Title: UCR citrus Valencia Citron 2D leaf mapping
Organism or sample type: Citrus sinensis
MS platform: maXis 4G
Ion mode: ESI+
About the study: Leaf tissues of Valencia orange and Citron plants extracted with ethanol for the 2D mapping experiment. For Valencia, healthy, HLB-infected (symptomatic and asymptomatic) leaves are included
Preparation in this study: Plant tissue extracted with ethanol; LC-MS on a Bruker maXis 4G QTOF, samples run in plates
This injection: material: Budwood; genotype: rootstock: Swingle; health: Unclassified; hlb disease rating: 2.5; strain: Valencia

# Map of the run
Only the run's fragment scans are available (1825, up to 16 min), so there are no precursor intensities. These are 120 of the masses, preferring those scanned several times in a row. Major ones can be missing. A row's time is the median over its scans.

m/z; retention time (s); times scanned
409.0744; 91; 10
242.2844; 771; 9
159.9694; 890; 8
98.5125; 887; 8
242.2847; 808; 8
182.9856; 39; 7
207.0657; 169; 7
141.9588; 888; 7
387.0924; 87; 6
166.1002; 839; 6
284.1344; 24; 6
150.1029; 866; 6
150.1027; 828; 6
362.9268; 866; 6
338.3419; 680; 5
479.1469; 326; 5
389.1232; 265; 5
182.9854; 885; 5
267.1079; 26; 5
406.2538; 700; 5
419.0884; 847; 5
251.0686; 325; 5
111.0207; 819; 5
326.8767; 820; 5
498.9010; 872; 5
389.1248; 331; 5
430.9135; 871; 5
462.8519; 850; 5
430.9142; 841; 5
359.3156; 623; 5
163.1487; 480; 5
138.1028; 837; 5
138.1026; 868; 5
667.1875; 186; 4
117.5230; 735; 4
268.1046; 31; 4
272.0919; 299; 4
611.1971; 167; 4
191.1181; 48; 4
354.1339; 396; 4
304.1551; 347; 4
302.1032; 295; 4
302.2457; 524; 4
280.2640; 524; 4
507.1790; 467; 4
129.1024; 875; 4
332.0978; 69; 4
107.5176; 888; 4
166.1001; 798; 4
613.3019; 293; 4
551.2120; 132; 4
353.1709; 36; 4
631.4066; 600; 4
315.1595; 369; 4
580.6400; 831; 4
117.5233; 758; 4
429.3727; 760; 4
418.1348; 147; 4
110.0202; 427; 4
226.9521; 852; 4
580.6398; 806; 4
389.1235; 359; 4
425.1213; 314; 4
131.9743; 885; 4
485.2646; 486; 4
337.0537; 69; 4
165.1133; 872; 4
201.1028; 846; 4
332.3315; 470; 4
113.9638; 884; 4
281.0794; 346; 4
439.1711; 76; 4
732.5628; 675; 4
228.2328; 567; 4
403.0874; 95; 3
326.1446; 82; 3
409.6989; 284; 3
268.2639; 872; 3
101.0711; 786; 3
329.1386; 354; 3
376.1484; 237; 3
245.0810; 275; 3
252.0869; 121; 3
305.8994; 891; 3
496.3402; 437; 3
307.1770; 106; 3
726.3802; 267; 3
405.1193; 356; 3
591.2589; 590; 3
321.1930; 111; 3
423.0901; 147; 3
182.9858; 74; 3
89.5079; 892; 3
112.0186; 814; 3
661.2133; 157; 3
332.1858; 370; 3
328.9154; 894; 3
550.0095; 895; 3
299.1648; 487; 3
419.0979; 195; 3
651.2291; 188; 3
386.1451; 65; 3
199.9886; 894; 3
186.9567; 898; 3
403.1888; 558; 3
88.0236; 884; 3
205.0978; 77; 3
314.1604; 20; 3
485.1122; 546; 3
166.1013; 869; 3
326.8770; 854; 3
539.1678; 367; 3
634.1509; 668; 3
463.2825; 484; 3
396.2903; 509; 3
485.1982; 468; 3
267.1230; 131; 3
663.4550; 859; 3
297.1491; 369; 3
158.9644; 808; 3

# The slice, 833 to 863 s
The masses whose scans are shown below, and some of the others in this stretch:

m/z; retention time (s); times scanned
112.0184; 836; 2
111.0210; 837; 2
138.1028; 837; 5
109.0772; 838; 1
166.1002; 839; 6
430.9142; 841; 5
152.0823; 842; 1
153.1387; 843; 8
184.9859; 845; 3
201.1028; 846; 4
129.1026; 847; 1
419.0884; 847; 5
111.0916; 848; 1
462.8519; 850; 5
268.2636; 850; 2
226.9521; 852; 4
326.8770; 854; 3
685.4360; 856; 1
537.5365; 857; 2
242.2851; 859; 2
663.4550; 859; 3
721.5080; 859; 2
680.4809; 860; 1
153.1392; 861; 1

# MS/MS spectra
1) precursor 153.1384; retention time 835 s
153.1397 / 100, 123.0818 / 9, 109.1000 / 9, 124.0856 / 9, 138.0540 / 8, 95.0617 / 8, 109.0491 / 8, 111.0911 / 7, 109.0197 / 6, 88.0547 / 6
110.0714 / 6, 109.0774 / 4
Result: Tentative composition C9H17N2+. A better scan would help confirm this.

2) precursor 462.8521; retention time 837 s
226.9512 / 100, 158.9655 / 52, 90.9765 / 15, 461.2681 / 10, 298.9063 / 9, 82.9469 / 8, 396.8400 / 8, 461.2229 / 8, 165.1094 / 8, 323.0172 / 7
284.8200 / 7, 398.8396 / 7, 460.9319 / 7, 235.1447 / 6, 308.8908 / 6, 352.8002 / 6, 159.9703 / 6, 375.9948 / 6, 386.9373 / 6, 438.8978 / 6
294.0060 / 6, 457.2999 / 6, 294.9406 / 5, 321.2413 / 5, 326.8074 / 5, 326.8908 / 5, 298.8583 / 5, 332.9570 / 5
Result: Reads as inorganic or metal-containing ion. Estimated probability 0.65.

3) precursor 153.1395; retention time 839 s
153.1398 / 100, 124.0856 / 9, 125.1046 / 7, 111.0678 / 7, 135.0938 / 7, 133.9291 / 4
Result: Tentative composition C9H17N2+. A better scan would help confirm this.

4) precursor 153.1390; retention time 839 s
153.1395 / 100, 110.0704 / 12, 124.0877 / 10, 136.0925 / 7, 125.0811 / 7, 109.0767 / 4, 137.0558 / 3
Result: Tentative composition C9H17N2+.

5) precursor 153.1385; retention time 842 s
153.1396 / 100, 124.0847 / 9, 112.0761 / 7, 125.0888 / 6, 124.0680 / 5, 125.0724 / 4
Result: Tentative composition C9H17N2+. A better scan would help confirm this.

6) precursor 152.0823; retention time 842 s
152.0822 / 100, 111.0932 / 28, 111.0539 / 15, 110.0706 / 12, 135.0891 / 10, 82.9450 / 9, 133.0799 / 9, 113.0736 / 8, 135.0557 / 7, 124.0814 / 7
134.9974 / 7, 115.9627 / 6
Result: Tentative composition C7H10N3O+. A better scan would help confirm this.

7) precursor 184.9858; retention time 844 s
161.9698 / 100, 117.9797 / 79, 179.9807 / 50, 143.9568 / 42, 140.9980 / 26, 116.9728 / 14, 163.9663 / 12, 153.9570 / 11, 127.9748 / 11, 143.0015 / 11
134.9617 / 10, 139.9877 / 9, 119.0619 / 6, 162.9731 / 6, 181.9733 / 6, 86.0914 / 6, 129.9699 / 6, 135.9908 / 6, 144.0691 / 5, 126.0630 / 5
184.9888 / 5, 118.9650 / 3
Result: Reads as inorganic or metal-containing ion. Estimated probability 0.80.

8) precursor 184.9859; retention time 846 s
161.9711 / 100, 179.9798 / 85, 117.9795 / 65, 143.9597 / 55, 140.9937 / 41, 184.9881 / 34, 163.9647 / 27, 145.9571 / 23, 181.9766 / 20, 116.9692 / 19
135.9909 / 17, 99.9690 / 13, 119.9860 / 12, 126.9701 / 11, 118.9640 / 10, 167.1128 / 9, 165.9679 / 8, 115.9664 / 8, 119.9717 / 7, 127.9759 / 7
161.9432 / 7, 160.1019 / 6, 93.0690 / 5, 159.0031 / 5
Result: Reads as inorganic or metal-containing ion. Estimated probability 0.80.

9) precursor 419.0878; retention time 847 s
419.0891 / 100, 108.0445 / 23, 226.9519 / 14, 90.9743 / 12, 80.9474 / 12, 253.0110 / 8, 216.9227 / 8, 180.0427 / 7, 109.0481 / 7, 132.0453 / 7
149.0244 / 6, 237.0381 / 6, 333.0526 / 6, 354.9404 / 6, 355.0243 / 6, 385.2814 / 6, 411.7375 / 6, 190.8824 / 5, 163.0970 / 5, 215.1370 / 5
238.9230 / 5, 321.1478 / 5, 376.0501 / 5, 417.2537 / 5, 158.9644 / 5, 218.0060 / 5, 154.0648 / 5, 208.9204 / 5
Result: Small ions: 163.0970 C7H15O4+, 108.0445 C6H6NO+. No confident formula. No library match.

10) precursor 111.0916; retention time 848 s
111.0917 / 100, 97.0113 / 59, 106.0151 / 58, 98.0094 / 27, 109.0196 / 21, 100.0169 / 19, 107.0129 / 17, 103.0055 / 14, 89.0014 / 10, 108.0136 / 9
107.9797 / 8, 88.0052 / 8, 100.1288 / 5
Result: Tentative composition C6H11N2+. This spectrum alone may not be enough to confirm it.

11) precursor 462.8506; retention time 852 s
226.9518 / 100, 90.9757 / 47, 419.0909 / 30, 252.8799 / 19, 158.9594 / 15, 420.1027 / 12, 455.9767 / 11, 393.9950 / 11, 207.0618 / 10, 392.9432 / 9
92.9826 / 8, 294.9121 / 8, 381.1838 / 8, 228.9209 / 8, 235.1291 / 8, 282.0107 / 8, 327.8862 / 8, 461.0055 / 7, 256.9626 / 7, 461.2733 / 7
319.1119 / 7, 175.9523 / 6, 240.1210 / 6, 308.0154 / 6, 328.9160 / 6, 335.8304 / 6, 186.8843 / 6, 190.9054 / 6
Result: Reads as inorganic or metal-containing ion. Estimated probability 0.65.

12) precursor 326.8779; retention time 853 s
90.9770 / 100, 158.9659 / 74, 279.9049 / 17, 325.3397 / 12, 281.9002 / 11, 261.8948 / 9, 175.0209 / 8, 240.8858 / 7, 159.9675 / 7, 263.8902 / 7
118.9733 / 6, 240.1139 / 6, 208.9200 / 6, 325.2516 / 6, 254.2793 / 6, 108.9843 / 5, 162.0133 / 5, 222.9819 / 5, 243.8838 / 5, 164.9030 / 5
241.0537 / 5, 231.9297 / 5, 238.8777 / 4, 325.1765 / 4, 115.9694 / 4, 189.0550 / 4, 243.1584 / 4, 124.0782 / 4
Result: Reads as inorganic or metal-containing ion. Estimated probability 0.65.

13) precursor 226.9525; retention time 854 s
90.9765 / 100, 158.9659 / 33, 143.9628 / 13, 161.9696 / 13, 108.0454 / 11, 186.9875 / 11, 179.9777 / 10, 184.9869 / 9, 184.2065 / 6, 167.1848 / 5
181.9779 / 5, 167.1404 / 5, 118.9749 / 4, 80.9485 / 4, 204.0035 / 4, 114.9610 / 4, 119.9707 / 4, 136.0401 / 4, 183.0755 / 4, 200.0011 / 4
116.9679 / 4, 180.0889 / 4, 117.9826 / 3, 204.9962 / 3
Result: Reads as salt cluster ion. Estimated probability 0.65.

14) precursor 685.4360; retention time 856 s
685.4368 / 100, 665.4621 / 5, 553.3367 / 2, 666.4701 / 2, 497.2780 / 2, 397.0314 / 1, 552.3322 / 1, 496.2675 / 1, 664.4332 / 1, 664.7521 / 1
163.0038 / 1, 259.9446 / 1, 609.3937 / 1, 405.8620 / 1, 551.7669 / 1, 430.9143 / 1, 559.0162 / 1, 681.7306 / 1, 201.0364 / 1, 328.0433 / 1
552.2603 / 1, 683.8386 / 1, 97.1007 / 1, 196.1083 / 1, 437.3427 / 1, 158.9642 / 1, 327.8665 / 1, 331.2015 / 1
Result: Tentative composition C42H63NaO4P+. This ion alone may not settle the call.

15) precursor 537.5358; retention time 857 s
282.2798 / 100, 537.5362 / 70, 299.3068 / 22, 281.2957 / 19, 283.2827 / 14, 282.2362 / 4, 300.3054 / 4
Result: Tentatively N-[2-(hexadecanoylamino)ethyl]hexadecanamide, CCCCCCCCCCCCCCCC(=O)NCCNC(=O)CCCCCCCCCCCCCCC or a related isomer (C34H68N2O2, [M+H]+). Estimated probability 0.67.
Peak assignments: 281.2957: C18H37N2+; 282.2798: C18H36NO+; 299.3068: C18H39N2O+; 537.5362: C34H69N2O2+ (precursor)

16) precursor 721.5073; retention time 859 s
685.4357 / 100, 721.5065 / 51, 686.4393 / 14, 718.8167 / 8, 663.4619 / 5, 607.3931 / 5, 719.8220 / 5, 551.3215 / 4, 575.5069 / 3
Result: Tentative composition C44H70N2O4P+. This ion alone may not settle the call. Some main peaks are unassigned, so the spectrum may be mixed.

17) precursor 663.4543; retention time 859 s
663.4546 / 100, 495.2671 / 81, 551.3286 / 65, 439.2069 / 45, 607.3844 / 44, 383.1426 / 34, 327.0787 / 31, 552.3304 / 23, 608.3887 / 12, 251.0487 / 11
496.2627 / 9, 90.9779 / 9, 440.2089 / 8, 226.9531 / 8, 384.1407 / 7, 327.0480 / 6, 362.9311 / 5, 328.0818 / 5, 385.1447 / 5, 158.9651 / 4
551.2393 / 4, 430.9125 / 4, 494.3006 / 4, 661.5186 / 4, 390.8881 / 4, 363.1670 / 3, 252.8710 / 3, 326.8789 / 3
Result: [M+H]+ of C42H63O4P, probably Tris(2,4-di-tert-butylphenyl)phosphate, CC(C)(C)c1ccc(OP(=O)(Oc2ccc(C(C)(C)C)cc2C(C)(C)C)Oc2ccc(C(C)(C)C)cc2C(C)(C)C)c(C(C)(C)C)c1. Estimated probability 0.80.
Peak assignments: 327.0787: C18H16O4P+; 383.1426: C22H24O4P+; 495.2671: C30H40O4P+; 551.3286: C34H48O4P+; 663.4546: C42H64O4P+ (precursor)
Candidates for C42H63O4P [M+H]+, with the chance of each: Tris(2,4-di-tert-butylphenyl)phosphate, CC(C)(C)c1ccc(OP(=O)(Oc2ccc(C(C)(C)C)cc2C(C)(C)C)Oc2ccc(C(C)(C)C)cc2C(C)(C)C)c(C(C)(C)C)c1: 0.80; something else: 0.20

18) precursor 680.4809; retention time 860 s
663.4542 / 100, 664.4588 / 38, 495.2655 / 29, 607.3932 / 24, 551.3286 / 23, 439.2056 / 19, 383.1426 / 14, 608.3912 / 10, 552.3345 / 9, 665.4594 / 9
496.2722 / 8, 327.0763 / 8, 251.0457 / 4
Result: Appears at about the same time as scan 17, and together they fit one molecule, C42H63O4P, as [M+H]+ there and [M+NH4]+ here. [M+NH4]+ of C42H63O4P, probably Tris(2,4-di-tert-butylphenyl)phosphate, CC(C)(C)c1ccc(OP(=O)(Oc2ccc(C(C)(C)C)cc2C(C)(C)C)Oc2ccc(C(C)(C)C)cc2C(C)(C)C)c(C(C)(C)C)c1. Estimated probability 0.78. Class: Organic phosphoric acids and derivatives.
Peak assignments: 383.1426: C22H24O4P+; 439.2056: C26H32O4P+; 495.2655: C30H40O4P+; 551.3286: C34H48O4P+; 607.3932: C38H56O4P+ (C4H11N lost); 663.4542: C42H64O4P+ (NH3 lost)
Candidates for C42H63O4P [M+NH4]+, with the chance of each: Tris(2,4-di-tert-butylphenyl)phosphate, CC(C)(C)c1ccc(OP(=O)(Oc2ccc(C(C)(C)C)cc2C(C)(C)C)Oc2ccc(C(C)(C)C)cc2C(C)(C)C)c(C(C)(C)C)c1: 0.78; something else: 0.22

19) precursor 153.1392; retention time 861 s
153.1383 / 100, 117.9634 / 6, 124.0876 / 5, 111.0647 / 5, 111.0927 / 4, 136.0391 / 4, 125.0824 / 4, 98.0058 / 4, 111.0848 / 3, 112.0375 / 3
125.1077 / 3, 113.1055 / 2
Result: Tentative composition C9H17N2+. A better scan would help confirm this.

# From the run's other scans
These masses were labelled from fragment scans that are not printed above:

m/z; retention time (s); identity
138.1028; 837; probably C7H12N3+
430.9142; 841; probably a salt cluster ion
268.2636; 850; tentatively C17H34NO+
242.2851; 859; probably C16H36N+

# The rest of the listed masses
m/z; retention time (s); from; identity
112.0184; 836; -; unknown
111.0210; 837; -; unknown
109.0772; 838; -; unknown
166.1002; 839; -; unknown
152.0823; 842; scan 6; tentatively C7H10N3O+
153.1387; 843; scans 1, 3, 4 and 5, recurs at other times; tentatively C9H17N2+ (perhaps background, or a peak's tail)
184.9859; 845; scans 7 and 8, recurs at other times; probably an inorganic or metal-containing ion (perhaps background, or a peak's tail)
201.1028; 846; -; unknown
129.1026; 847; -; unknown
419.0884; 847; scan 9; unknown
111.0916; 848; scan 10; tentatively C6H11N2+
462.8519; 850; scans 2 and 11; probably an inorganic or metal-containing ion
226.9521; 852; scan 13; probably a salt cluster ion
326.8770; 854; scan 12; probably an inorganic or metal-containing ion
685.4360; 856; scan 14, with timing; probably [M+Na]+ of the molecule that gives 663.4550 (likely Tris(2,4-di-tert-butylphenyl)phosphate), usually a lab contaminant
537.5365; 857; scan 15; tentatively N-[2-(hexadecanoylamino)ethyl]hexadecanamide or an isomer, C34H68N2O2 [M+H]+, usually a lab contaminant
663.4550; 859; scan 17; likely Tris(2,4-di-tert-butylphenyl)phosphate, C42H63O4P [M+H]+, usually a lab contaminant
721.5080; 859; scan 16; tentatively C44H70N2O4P+ (the spectrum may be mixed)
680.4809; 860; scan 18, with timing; probably [M+NH4]+ of the molecule that gives 663.4550 (likely Tris(2,4-di-tert-butylphenyl)phosphate), usually a lab contaminant
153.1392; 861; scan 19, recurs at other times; tentatively C9H17N2+ (perhaps background, or a peak's tail)

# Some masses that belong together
- At 859 s, 3 masses probably come from one molecule, likely Tris(2,4-di-tert-butylphenyl)phosphate (C42H63O4P), usually a lab contaminant: 663.4550 [M+H]+, 685.4360 [M+Na]+ and 680.4809 [M+NH4]+.